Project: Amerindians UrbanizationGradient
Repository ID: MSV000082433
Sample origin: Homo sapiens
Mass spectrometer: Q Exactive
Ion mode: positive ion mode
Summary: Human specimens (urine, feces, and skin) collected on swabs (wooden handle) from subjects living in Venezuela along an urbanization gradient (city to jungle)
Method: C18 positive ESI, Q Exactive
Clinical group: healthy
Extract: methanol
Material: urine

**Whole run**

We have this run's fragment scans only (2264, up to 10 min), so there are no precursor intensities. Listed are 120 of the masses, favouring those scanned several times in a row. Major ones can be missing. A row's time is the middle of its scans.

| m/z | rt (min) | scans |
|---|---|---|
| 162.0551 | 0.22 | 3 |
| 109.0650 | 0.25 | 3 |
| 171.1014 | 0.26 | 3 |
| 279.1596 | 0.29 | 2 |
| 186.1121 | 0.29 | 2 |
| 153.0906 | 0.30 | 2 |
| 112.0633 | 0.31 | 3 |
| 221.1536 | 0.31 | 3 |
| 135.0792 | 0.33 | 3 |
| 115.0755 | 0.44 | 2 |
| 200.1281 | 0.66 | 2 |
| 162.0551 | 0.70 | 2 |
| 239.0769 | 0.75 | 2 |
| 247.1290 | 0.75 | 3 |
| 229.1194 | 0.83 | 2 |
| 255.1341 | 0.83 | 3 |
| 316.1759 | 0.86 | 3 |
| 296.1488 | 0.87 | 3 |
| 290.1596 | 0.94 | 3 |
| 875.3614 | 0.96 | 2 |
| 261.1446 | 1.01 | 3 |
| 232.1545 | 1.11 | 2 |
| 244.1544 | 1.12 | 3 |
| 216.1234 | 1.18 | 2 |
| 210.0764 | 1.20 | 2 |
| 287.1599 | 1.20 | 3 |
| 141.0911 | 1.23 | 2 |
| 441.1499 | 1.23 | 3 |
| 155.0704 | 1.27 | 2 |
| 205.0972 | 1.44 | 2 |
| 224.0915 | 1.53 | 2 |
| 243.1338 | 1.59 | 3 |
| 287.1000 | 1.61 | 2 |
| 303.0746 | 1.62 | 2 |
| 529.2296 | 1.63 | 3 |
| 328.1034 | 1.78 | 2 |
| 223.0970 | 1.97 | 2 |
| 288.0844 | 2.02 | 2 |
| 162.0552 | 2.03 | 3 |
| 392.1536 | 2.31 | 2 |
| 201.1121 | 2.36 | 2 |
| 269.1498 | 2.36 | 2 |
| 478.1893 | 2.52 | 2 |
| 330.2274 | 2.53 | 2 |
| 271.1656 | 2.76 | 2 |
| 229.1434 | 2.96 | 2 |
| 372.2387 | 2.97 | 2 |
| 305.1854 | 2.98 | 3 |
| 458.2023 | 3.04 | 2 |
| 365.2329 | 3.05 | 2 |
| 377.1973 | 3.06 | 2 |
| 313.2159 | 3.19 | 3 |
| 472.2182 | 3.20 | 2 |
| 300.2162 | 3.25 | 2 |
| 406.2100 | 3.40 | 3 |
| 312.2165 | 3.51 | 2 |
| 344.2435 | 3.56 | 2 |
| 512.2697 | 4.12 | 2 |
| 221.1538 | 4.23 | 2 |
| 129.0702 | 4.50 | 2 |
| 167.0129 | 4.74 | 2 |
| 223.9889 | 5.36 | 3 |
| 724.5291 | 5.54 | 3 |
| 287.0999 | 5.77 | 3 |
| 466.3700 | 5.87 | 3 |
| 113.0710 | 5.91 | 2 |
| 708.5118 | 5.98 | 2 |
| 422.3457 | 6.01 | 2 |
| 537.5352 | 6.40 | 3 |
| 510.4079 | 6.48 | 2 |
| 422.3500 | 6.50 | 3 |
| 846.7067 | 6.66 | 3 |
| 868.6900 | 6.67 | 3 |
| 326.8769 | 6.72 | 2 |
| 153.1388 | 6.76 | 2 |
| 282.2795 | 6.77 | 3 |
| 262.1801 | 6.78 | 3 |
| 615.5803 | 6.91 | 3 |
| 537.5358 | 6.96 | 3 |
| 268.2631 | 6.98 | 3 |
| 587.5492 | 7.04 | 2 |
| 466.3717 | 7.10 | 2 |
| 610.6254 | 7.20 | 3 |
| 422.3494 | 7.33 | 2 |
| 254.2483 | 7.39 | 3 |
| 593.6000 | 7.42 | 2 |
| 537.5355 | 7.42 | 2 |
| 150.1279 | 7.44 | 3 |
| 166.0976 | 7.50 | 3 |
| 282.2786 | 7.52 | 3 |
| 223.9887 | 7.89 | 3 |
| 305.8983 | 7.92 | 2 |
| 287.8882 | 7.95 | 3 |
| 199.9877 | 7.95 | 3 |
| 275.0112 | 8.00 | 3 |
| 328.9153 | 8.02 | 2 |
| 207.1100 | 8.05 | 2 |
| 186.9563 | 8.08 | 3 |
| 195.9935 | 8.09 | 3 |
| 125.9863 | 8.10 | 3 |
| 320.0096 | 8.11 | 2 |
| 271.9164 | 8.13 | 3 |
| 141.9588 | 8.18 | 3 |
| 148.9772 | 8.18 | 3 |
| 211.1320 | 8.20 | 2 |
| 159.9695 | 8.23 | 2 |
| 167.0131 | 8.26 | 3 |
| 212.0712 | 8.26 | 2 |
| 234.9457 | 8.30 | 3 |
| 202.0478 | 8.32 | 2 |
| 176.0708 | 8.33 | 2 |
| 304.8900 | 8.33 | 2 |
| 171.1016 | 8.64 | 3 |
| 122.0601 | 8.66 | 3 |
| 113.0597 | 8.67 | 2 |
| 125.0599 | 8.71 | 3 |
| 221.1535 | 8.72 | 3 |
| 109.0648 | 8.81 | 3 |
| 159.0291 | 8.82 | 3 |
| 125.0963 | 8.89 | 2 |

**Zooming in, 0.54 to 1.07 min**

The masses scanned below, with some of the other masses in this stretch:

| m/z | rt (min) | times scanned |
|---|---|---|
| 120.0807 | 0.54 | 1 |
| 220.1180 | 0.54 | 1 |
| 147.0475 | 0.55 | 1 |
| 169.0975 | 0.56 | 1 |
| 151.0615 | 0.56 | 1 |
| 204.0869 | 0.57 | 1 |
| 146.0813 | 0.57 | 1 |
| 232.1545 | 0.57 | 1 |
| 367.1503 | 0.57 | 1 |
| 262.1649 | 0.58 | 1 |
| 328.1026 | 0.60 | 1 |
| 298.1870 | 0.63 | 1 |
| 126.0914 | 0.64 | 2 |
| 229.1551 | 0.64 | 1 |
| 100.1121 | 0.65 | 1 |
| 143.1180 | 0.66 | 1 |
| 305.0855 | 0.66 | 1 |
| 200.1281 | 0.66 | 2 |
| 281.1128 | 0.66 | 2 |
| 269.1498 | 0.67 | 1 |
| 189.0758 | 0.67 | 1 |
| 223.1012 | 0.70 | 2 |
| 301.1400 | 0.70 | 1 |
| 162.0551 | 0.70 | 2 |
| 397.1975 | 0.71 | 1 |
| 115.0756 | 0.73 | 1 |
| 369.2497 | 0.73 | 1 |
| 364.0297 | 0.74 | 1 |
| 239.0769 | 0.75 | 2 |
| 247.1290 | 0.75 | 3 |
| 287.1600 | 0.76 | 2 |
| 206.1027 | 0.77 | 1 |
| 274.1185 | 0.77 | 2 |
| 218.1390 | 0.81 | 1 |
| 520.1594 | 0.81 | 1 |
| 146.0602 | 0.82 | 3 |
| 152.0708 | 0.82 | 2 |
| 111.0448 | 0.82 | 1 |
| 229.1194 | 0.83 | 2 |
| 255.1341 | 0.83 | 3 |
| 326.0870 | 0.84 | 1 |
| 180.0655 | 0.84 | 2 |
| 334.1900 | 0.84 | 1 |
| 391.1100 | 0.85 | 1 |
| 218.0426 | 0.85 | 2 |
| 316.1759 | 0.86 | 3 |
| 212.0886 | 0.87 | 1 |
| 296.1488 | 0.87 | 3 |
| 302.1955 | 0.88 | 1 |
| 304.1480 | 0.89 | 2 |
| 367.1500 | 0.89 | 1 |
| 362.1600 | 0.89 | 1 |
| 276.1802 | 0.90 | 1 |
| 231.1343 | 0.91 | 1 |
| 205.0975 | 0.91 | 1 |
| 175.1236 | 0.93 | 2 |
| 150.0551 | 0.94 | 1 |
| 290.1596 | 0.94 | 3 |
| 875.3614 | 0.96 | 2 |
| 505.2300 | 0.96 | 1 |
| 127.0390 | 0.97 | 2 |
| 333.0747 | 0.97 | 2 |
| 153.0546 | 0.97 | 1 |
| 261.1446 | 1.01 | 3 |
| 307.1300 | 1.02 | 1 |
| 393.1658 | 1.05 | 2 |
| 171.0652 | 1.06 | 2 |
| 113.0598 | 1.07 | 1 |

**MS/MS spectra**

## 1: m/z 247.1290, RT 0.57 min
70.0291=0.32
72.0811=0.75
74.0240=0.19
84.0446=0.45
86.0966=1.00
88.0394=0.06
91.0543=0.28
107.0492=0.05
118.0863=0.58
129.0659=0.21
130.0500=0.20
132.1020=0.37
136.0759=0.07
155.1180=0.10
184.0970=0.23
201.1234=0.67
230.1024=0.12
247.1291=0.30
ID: C10H19N2O5+; most likely C10H18N2O5 as [M+H]+. No structure assigned. (p = 0.95). Likely class: Carboxylic acids and derivatives.
Fragment ions: 247.1291 C10H19N2O5+ precursor | 230.1024 C10H16NO5+ | 201.1234 C9H17N2O3+ | 184.0970 C9H14NO3+ | 155.1180 C8H15N2O+ | 136.0759 C8H10NO+ | 132.1020 C6H14NO2+ | 130.0500 C5H8NO3+ | 129.0659 C5H9N2O2+ | 118.0863 C5H12NO2+ | 107.0492 C7H7O+ | 91.0543 C7H7+ | 88.0394 C3H6NO2+ | 86.0966 C5H12N+ | 84.0446 C4H6NO+ | 74.0240 C2H4NO2+ | 72.0811 C4H10N+ | 70.0291 C3H4NO+
Candidates for C10H18N2O5 [M+H]+, with the chance of each: 25% gamma-glutamylvaline, CC(C)C(NC(=O)CCC(N)C(=O)O)C(=O)O | 7% H-glu-val-oh, CC(C)C(NC(=O)C(N)CCC(=O)O)C(=O)O | 5% Asp-Ile, CCC(C)C(NC(=O)C(N)CC(=O)O)C(=O)O | 4% 2-amino-5-[[(1S)-1-carboxybutyl]amino]-5-oxopentanoic acid, CCCC(NC(=O)CCC(N)C(=O)O)C(=O)O | 59% none of these

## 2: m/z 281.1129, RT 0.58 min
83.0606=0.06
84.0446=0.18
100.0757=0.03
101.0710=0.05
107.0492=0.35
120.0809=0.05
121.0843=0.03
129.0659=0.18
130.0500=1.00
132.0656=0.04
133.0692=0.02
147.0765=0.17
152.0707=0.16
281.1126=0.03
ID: Level 3: related to the [M+H]+ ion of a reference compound, NC(=O)CCC(NC(=O)CCc1ccccc1)C(=O)O, with +O -CH2 (+1.9793 Da). Ion C13H17N2O5+, neutral C13H16N2O5.
Fragment ions: 281.1126 C13H17N2O5+ precursor | 152.0707 C8H10NO2+ | 147.0765 C5H11N2O3+ | 130.0500 C5H8NO3+ | 129.0659 C5H9N2O2+ | 107.0492 C7H7O+ | 101.0710 C4H9N2O+ | 84.0446 C4H6NO+ | 83.0606 C4H7N2+

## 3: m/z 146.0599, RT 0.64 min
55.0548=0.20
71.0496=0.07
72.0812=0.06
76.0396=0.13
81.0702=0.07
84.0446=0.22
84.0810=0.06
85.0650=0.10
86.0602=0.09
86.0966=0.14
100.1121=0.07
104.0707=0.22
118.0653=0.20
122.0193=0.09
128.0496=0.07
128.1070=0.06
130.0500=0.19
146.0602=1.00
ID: Best ion formula, uncertain: C9H8NO+.

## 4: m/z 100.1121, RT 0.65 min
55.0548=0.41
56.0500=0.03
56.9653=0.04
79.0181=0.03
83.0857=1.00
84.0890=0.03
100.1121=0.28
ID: The ion is C6H14N+. (p = 1.00). Likely class: Organonitrogen compounds.
Fragment ions: 100.1121 C6H14N+ precursor | 83.0857 C6H11+ | 55.0548 C4H7+

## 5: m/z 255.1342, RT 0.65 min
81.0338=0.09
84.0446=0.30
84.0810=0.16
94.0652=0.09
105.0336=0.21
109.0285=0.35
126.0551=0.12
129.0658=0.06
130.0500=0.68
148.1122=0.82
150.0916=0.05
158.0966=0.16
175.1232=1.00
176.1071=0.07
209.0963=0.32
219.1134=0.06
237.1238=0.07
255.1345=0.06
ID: C12H19N2O4+; most likely C12H18N2O4 as [M+H]+. No structure assigned. (p = 0.94). Likely class: Carboxylic acids and derivatives.
Fragment ions: 255.1345 C12H19N2O4+ precursor | 237.1238 C12H17N2O3+ | 219.1134 C12H15N2O2+ | 176.1071 C11H14NO+ | 175.1232 C11H15N2+ | 158.0966 C11H12N+ | 150.0916 C9H12NO+ | 148.1122 C10H14N+ | 130.0500 C5H8NO3+ | 129.0658 C5H9N2O2+ | 126.0551 C6H8NO2+ | 109.0285 C6H5O2+ | 105.0336 C7H5O+ | 94.0652 C6H8N+ | 84.0810 C5H10N+ | 84.0446 C4H6NO+ | 81.0338 C5H5O+
Candidates for C12H18N2O4 [M+H]+, with the chance of each: 20% pyrraline, NC(CCCCn1c(C=O)ccc1CO)C(=O)O | 3% CCC=CC=CC(=O)NC(CCC(N)=O)C(=O)O (in silico) | 77% none of these

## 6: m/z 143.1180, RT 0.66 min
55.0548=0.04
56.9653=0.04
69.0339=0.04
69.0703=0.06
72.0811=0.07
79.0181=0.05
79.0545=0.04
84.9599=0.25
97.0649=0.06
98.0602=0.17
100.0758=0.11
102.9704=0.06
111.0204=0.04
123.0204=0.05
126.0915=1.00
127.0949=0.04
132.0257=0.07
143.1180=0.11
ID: C7H15N2O+; most likely C7H14N2O as [M+H]+. No structure assigned. (p = 0.70).
Fragment ions: 143.1180 C7H15N2O+ precursor | 126.0915 C7H12NO+ | 100.0758 C5H10NO+ | 98.0602 C5H8NO+ | 97.0649 C6H9O+ | 72.0811 C4H10N+ | 69.0703 C5H9+

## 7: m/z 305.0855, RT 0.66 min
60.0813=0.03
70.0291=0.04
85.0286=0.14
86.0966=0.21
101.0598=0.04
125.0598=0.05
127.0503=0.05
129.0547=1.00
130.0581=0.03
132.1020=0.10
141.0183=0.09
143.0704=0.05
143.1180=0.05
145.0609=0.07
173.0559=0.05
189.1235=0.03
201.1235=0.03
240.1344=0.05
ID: Neutral losses: C6H8O6 to 129.0547. Fragments with one fitting formula: 145.0609 C5H9N2O3+, 127.0503 C5H7N2O2+, 86.0966 C5H12N+, 85.0286 C4H5O2+.

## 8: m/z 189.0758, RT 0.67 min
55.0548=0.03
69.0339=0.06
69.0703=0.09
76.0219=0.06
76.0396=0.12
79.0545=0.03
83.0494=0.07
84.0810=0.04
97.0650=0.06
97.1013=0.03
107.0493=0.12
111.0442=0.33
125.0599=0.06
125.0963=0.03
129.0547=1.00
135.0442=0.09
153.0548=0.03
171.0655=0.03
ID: C8H13O5+; most likely C8H12O5 as [M+H]+. No structure assigned. (p = 0.72).
Fragment ions: 135.0442 C8H7O2+ | 129.0547 C6H9O3+ | 125.0599 C7H9O2+ | 111.0442 C6H7O2+ | 107.0493 C7H7O+ | 97.0650 C6H9O+ | 83.0494 C5H7O+ | 69.0703 C5H9+ | 69.0339 C4H5O+
Candidates for C8H12O5 [M+H]+, with the chance of each: 41% 2-[(2S,5R)-5-(carboxymethyl)oxolan-2-yl]acetic acid, O=C(O)CC1CCC(CC(=O)O)O1 | 59% none of these

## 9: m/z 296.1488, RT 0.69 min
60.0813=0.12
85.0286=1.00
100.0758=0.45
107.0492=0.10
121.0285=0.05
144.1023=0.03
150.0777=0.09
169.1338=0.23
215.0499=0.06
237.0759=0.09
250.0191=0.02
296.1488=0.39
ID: C15H22NO5+; most likely C15H21NO5 as [M+H]+. No structure assigned. (p = 0.85).
Fragment ions: 296.1488 C15H22NO5+ precursor | 237.0759 C12H13O5+ | 121.0285 C7H5O2+ | 107.0492 C7H7O+ | 100.0758 C5H10NO+ | 85.0286 C4H5O2+ | 60.0813 C3H10N+
Candidates for C15H21NO5 [M+H]+, with the chance of each: 26% 4-hydroxyphenylacetoylcarnitine, C[N+](C)(C)CC(CC(=O)[O-])OC(=O)Cc1ccc(O)cc1 | 74% none of these

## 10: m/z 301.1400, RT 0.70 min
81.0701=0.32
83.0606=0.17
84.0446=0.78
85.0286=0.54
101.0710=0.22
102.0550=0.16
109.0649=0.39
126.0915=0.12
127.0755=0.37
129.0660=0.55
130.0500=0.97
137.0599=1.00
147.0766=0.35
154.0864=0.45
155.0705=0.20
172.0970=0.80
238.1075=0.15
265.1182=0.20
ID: C13H21N2O6+; most likely C13H20N2O6 as [M+H]+. No structure assigned. (p = 0.94). Likely class: Carboxylic acids and derivatives.
Fragment ions: 265.1182 C13H17N2O4+ | 238.1075 C12H16NO4+ | 172.0970 C8H14NO3+ | 155.0705 C8H11O3+ | 154.0864 C8H12NO2+ | 147.0766 C5H11N2O3+ | 137.0599 C8H9O2+ | 130.0500 C5H8NO3+ | 129.0660 C5H9N2O2+ | 127.0755 C7H11O2+ | 126.0915 C7H12NO+ | 109.0649 C7H9O+ | 102.0550 C4H8NO2+ | 101.0710 C4H9N2O+ | 85.0286 C4H5O2+ | 84.0446 C4H6NO+ | 83.0606 C4H7N2+ | 81.0701 C6H9+

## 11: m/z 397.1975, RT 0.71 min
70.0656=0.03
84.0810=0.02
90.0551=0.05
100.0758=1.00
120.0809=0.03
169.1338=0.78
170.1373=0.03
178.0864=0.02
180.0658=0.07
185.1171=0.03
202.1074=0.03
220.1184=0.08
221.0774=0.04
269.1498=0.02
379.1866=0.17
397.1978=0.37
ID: Candidate ion formulas, none certain: C19H29N2O7+, score 0.82. If right, neutral C19H28N2O7, [M+H]+. Assuming C19H29N2O7+: fragment formulas: 379.1866 C19H27N2O6+, 220.1184 C9H18NO5+, 180.0658 C9H10NO3+, 169.1338 C9H17N2O+, 100.0758 C5H10NO+, 90.0551 C3H8NO2+. Neutral losses: H2O to 379.1866.

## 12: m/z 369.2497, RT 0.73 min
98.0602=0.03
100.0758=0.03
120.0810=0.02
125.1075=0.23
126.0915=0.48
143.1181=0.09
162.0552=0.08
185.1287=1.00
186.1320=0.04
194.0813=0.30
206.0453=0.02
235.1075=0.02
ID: The ion is C18H33N4O4+. (p = 0.95).
Fragment ions: 194.0813 C10H12NO3+ | 185.1287 C9H17N2O2+ | 162.0552 C9H8NO2+ | 143.1181 C7H15N2O+ | 126.0915 C7H12NO+ | 125.1075 C7H13N2+

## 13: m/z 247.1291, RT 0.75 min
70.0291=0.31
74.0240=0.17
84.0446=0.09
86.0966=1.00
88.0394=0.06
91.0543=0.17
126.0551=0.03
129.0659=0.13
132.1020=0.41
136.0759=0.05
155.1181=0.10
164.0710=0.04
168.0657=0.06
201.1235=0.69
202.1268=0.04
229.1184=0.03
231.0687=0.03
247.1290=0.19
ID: C10H19N2O5+; most likely C10H18N2O5 as [M+H]+. No structure assigned. (p = 0.97).
Fragment ions: 247.1290 C10H19N2O5+ precursor | 201.1235 C9H17N2O3+ | 168.0657 C8H10NO3+ | 155.1181 C8H15N2O+ | 136.0759 C8H10NO+ | 132.1020 C6H14NO2+ | 129.0659 C5H9N2O2+ | 91.0543 C7H7+ | 88.0394 C3H6NO2+ | 86.0966 C5H12N+ | 84.0446 C4H6NO+ | 74.0240 C2H4NO2+ | 70.0291 C3H4NO+
Candidates for C10H18N2O5 [M+H]+, with the chance of each: 43% beta-Aspartylleucine, CC(C)CC(NC(=O)CC(N)C(=O)O)C(=O)O | 3% Asp-Ile, CCC(C)C(NC(=O)C(N)CC(=O)O)C(=O)O | 54% none of these

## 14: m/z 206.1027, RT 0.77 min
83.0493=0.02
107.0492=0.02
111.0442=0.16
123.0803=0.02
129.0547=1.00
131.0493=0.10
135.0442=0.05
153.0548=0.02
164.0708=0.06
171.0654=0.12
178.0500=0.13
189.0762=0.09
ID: C8H16NO5+; most likely C8H12O5 as [M+NH4]+. No structure assigned. (p = 0.97).
Fragment ions: 189.0762 C8H13O5+ | 171.0654 C8H11O4+ | 135.0442 C8H7O2+ | 129.0547 C6H9O3+ | 111.0442 C6H7O2+
Candidates for C8H12O5 [M+NH4]+, with the chance of each: 28% 2-[(2S,5R)-5-(carboxymethyl)oxolan-2-yl]acetic acid, O=C(O)CC1CCC(CC(=O)O)O1 | 72% none of these

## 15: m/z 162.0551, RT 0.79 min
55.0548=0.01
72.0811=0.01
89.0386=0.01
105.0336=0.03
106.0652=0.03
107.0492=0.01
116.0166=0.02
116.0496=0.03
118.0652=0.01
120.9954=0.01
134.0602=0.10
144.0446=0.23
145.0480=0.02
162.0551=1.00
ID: The ion is C9H8NO2+. (p = 0.99).
Fragment ions: 162.0551 C9H8NO2+ precursor | 144.0446 C9H6NO+ | 134.0602 C8H8NO+ | 116.0496 C8H6N+ | 107.0492 C7H7O+ | 106.0652 C7H8N+ | 105.0336 C7H5O+

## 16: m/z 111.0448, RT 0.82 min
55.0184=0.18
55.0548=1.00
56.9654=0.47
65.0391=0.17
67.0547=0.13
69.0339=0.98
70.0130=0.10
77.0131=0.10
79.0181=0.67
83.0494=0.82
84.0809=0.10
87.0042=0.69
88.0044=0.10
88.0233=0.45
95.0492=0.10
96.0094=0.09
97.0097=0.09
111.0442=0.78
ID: The ion is C6H7O2+. (p = 0.98).
Fragment ions: 111.0442 C6H7O2+ precursor | 83.0494 C5H7O+ | 79.0181 C5H3O+ | 69.0339 C4H5O+ | 67.0547 C5H7+ | 65.0391 C5H5+ | 55.0548 C4H7+ | 55.0184 C3H3O+
Candidates, with the chance of each: 20% 4-hydroxy-3-methoxycyclopent-2-en-1-one, COC1=CC(=O)CC1O as [M+H-H2O]+ | 7% Hydroquinone, Oc1ccc(O)cc1 as [M+H]+ | 73% none of these

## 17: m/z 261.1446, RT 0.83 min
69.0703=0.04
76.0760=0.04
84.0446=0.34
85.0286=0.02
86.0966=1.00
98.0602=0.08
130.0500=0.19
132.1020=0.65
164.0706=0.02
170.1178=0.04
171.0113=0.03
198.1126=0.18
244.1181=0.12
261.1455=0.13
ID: C11H20N2O5, seen as [M+H]+. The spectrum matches gamma-Glutamylleucine, O=C(O)C(N)CCC(O)=NC(CC(C)C)C(=O)O (MSI level 2). Stereochemistry is not determined. Belongs to Carboxylic acids and derivatives.
Fragment ions: 261.1455 C11H21N2O5+ precursor | 244.1181 C11H18NO5+ | 198.1126 C10H16NO3+ | 170.1178 C9H16NO2+ | 132.1020 C6H14NO2+ | 130.0500 C5H8NO3+ | 86.0966 C5H12N+ | 84.0446 C4H6NO+

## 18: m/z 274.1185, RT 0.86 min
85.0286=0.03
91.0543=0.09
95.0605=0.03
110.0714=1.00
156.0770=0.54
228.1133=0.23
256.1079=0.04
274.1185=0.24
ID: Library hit: O=C(Cc1ccccc1)NC(Cc1cnc[nH]1)C(=O)O; C14H15N3O3; [M+H]+. Regioisomers cannot be ruled out by MS2.
Fragment ions: 274.1185 C14H16N3O3+ precursor | 256.1079 C14H14N3O2+ | 228.1133 C13H14N3O+ | 156.0770 C6H10N3O2+ | 110.0714 C5H8N3+ histidine immonium | 95.0605 C5H7N2+ | 91.0543 C7H7+ benzyl/tropylium

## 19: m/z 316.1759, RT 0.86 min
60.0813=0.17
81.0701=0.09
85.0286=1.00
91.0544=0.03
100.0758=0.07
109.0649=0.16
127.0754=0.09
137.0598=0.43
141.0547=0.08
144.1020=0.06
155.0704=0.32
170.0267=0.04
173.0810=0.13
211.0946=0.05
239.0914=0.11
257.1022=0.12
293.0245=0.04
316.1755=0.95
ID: [M+H]+ of CAR 8:2;O2, C15H25NO6 (rule-based lipid annotation). The places of the oxygens and of any double bond are not determined.
Fragment ions: 316.1755 C15H26NO6+ precursor | 257.1022 C12H17O6+ | 239.0914 C12H15O5+ | 173.0810 C8H13O4+ | 155.0704 C8H11O3+ | 144.1020 C7H14NO2+ | 141.0547 C7H9O3+ | 137.0598 C8H9O2+ | 127.0754 C7H11O2+ | 109.0649 C7H9O+ | 100.0758 C5H10NO+ | 85.0286 C4H5O2+ | 81.0701 C6H9+ | 60.0813 C3H10N+

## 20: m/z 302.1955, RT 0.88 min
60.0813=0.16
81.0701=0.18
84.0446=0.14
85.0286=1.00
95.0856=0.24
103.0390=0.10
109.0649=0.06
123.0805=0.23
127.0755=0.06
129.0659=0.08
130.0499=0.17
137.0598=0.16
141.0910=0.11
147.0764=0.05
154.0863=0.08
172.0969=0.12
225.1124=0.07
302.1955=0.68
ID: Fragments are those of a acylcarnitine. Mass fits CAR 8:1;O, C15H27NO5, as [M+H]+.
Fragment ions: 302.1955 C15H28NO5+ precursor | 225.1124 C12H17O4+ | 172.0969 C8H14NO3+ | 154.0863 C8H12NO2+ | 141.0910 C8H13O2+ | 137.0598 C8H9O2+ | 130.0499 C5H8NO3+ | 127.0755 C7H11O2+ | 123.0805 C8H11O+ | 109.0649 C7H9O+ | 103.0390 C4H7O3+ | 95.0856 C7H11+ | 85.0286 C4H5O2+ | 84.0446 C4H6NO+ | 81.0701 C6H9+ | 60.0813 C3H10N+

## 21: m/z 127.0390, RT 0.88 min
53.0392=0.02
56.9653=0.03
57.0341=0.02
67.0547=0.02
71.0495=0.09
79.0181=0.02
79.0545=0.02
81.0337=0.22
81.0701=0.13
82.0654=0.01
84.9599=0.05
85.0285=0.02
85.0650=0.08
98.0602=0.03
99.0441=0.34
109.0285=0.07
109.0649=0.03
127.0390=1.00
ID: The ion is C6H7O3+. (p = 1.00).
Fragment ions: 127.0390 C6H7O3+ precursor | 109.0285 C6H5O2+ | 99.0441 C5H7O2+ | 85.0285 C4H5O2+ | 81.0337 C5H5O+ | 79.0181 C5H3O+ | 71.0495 C4H7O+ | 57.0341 C3H5O+ | 53.0392 C4H5+

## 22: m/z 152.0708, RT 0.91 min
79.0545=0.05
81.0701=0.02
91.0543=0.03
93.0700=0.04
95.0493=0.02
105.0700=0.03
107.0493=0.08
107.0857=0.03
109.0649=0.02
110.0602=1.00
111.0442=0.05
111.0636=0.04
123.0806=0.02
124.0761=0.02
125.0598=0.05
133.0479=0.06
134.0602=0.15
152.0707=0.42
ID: The ion is C8H10NO2+. (p = 1.00).
Fragment ions: 152.0707 C8H10NO2+ precursor | 134.0602 C8H8NO+ | 125.0598 C7H9O2+ | 111.0442 C6H7O2+ | 110.0602 C6H8NO+ | 107.0493 C7H7O+ | 93.0700 C7H9+ | 79.0545 C6H7+

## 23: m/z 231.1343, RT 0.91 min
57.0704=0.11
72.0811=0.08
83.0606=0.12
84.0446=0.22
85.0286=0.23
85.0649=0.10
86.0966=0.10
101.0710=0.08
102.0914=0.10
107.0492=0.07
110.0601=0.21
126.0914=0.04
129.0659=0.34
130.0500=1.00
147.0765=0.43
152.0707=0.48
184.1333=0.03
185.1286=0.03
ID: C10H19N2O4+; most likely C10H18N2O4 as [M+H]+. No structure assigned. (p = 0.96). Likely class: Carboxylic acids and derivatives.
Fragment ions: 152.0707 C8H10NO2+ | 147.0765 C5H11N2O3+ | 130.0500 C5H8NO3+ | 129.0659 C5H9N2O2+ | 110.0601 C6H8NO+ | 107.0492 C7H7O+ | 102.0914 C5H12NO+ | 101.0710 C4H9N2O+ | 86.0966 C5H12N+ | 85.0649 C5H9O+ | 85.0286 C4H5O2+ | 84.0446 C4H6NO+ | 83.0606 C4H7N2+ | 72.0811 C4H10N+ | 57.0704 C4H9+
Candidates for C10H18N2O4 [M+H]+, with the chance of each: 21% valerylglutamine, CCCCC(=O)NC(CCC(N)=O)C(=O)O | 6% isovalerylglutamine, CC(C)CC(=O)NC(CCC(N)=O)C(=O)O | 73% none of these

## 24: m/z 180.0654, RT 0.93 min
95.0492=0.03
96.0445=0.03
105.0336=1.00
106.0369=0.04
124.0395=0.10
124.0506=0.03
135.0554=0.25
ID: The ion is C9H10NO3+. (p = 1.00). Likely class: Benzene and substituted derivatives.
Fragment ions: 124.0395 C6H6NO2+ | 105.0336 C7H5O+

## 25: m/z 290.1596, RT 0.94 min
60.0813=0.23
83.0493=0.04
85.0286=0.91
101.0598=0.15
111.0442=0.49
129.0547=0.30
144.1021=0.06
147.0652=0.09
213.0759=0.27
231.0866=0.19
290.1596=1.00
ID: CAR 6:1;O2, C13H23NO6, [M+H]+ (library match). Belongs to acylcarnitine.
Fragment ions: 290.1596 C13H24NO6+ precursor | 231.0866 C10H15O6+ | 213.0759 C10H13O5+ | 144.1021 C7H14NO2+ | 129.0547 C6H9O3+ | 111.0442 C6H7O2+ | 101.0598 C5H9O2+ | 85.0286 C4H5O2+ | 83.0493 C5H7O+ | 60.0813 C3H10N+

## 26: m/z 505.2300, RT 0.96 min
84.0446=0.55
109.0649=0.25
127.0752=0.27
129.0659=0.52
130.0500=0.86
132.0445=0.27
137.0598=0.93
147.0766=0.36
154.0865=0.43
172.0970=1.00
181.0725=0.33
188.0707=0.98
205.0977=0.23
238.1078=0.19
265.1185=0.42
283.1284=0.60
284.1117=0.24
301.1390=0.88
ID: C24H33N4O8+; most likely C24H32N4O8 as [M+H]+. No structure assigned. (p = 0.96). Likely class: Carboxylic acids and derivatives.
Fragment ions: 301.1390 C13H21N2O6+ | 283.1284 C13H19N2O5+ | 265.1185 C13H17N2O4+ | 238.1078 C12H16NO4+ | 205.0977 C11H13N2O2+ | 188.0707 C11H10NO2+ | 181.0725 C7H9N4O2+ | 172.0970 C8H14NO3+ | 154.0865 C8H12NO2+ | 147.0766 C5H11N2O3+ | 137.0598 C8H9O2+ | 132.0445 C8H6NO+ | 130.0500 C5H8NO3+ | 129.0659 C5H9N2O2+ | 127.0752 C7H11O2+ | 109.0649 C7H9O+ | 84.0446 C4H6NO+

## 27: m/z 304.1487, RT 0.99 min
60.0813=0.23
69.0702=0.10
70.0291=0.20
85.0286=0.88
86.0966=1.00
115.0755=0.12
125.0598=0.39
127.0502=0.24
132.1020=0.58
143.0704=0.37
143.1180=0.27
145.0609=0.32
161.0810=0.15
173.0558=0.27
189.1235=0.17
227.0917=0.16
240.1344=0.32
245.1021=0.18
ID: C12H22N3O6+; most likely C12H21N3O6 as [M+H]+. No structure assigned. (p = 0.96).
Fragment ions: 245.1021 C11H17O6+ | 240.1344 C11H18N3O3+ | 227.0917 C11H15O5+ | 189.1235 C8H17N2O3+ | 173.0558 C6H9N2O4+ | 161.0810 C7H13O4+ | 145.0609 C5H9N2O3+ | 143.1180 C7H15N2O+ | 143.0704 C7H11O3+ | 132.1020 C6H14NO2+ | 127.0502 C5H7N2O2+ | 125.0598 C7H9O2+ | 115.0755 C6H11O2+ | 86.0966 C5H12N+ | 85.0286 C4H5O2+ | 70.0291 C3H4NO+ | 69.0702 C5H9+ | 60.0813 C3H10N+

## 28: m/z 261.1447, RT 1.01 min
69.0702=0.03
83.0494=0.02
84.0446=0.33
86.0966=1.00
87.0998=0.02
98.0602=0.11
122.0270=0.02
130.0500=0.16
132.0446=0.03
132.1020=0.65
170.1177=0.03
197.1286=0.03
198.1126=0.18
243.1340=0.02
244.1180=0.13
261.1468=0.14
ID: C11H20N2O5, seen as [M+H]+. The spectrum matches gamma-Glutamylleucine, CC(C)CC(N=C(O)CCC(N)C(=O)O)C(=O)O (MSI level 2). Regioisomers cannot be ruled out by MS2. Class: Organic acids and derivatives > Carboxylic acids and derivatives.
Fragment ions: 261.1468 C11H21N2O5+ precursor | 244.1180 C11H18NO5+ | 243.1340 C11H19N2O4+ | 198.1126 C10H16NO3+ | 170.1177 C9H16NO2+ | 132.1020 C6H14NO2+ | 130.0500 C5H8NO3+ | 86.0966 C5H12N+ | 84.0446 C4H6NO+

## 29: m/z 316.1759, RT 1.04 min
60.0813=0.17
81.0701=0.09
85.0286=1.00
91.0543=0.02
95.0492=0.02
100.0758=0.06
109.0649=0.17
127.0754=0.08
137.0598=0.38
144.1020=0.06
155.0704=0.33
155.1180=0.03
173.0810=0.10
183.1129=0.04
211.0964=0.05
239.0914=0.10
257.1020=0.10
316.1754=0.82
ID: CAR 8:2;O2, C15H25NO6, [M+H]+; acylcarnitine by its class-specific fragments.
Fragment ions: 316.1754 C15H26NO6+ precursor | 257.1020 C12H17O6+ | 239.0914 C12H15O5+ | 211.0964 C11H15O4+ | 173.0810 C8H13O4+ | 155.0704 C8H11O3+ | 144.1020 C7H14NO2+ | 137.0598 C8H9O2+ | 127.0754 C7H11O2+ | 109.0649 C7H9O+ | 100.0758 C5H10NO+ | 85.0286 C4H5O2+ | 81.0701 C6H9+ | 60.0813 C3H10N+

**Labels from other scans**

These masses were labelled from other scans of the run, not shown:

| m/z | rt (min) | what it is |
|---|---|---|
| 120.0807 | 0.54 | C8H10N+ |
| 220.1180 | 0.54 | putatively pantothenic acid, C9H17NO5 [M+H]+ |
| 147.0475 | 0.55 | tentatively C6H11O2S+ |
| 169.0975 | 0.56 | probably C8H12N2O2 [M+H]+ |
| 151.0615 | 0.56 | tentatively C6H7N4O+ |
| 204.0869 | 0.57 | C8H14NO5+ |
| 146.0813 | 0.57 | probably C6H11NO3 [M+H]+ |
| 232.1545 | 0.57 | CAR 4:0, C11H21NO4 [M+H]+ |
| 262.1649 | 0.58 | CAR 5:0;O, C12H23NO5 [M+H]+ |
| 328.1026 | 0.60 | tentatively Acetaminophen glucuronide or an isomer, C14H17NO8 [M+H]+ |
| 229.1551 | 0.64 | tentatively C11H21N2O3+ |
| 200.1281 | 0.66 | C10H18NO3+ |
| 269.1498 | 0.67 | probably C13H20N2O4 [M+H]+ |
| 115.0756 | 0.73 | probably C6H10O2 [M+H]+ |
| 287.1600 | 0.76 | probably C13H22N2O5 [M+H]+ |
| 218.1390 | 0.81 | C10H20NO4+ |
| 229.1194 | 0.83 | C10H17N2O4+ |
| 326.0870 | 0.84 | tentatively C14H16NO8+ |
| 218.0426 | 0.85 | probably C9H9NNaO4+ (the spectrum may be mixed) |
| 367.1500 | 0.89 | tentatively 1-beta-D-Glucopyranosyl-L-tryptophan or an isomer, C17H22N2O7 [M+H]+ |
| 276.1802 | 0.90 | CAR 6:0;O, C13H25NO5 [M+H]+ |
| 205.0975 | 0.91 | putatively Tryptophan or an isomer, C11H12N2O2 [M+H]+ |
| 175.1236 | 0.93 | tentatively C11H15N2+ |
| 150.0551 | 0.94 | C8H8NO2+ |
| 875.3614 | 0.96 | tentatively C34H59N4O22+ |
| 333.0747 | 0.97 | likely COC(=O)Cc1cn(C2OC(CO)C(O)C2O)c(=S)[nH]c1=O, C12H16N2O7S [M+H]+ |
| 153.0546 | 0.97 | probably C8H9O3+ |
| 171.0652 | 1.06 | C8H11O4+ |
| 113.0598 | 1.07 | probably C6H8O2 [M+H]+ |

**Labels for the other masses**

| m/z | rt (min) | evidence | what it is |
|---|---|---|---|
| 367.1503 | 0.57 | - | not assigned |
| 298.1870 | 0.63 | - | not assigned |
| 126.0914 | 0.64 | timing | probably [M+H-NH3]+ of the molecule that gives 143.1180 (C7H14N2O) |
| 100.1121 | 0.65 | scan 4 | C6H14N+ |
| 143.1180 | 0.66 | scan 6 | probably C7H14N2O [M+H]+ |
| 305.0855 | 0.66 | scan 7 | not assigned |
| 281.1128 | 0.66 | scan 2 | probably C13H16N2O5 [M+H]+ |
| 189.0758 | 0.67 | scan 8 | probably C8H12O5 [M+H]+ |
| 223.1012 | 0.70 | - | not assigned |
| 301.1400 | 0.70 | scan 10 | probably C13H20N2O6 [M+H]+ |
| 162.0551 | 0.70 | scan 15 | C9H8NO2+ |
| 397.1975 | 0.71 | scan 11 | not assigned |
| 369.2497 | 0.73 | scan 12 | C18H33N4O4+ |
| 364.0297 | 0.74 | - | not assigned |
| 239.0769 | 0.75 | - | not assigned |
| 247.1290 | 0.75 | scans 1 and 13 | probably C10H18N2O5 [M+H]+ |
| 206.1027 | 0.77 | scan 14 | probably C8H12O5 [M+NH4]+ |
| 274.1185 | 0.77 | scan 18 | putatively O=C(Cc1ccccc1)NC(Cc1cnc[nH]1)C(=O)O, C14H15N3O3 [M+H]+ |
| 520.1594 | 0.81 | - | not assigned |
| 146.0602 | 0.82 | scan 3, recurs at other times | tentatively C9H8NO+ (perhaps background, or a peak's tail) |
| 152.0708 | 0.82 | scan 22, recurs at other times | C8H10NO2+ (perhaps background, or a peak's tail) |
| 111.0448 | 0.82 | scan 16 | C6H7O2+ |
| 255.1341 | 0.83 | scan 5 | probably C12H18N2O4 [M+H]+ |
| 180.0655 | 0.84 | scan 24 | C9H10NO3+ |
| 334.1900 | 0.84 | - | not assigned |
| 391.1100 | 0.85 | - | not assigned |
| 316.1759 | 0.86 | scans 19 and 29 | CAR 8:2;O2, C15H25NO6 [M+H]+ |
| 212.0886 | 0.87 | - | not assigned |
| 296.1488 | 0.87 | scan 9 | probably C15H21NO5 [M+H]+ |
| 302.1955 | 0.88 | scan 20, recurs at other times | CAR 8:1;O, C15H27NO5 [M+H]+ (perhaps background, or a peak's tail) |
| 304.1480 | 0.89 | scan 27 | probably C12H21N3O6 [M+H]+ |
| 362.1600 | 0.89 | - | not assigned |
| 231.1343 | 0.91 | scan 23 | probably C10H18N2O4 [M+H]+ |
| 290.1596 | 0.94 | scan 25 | putatively CAR 6:1;O2, C13H23NO6 [M+H]+ |
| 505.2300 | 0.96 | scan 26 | probably C24H32N4O8 [M+H]+ |
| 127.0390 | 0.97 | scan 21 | C6H7O3+ |
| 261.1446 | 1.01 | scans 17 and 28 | putatively gamma-Glutamylleucine or an isomer, C11H20N2O5 [M+H]+ |
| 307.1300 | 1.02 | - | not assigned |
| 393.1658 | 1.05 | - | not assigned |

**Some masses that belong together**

- At 0.66 min, 2 masses probably come from one molecule, C7H14N2O: 143.1180 [M+H]+ and 126.0914 [M+H-NH3]+.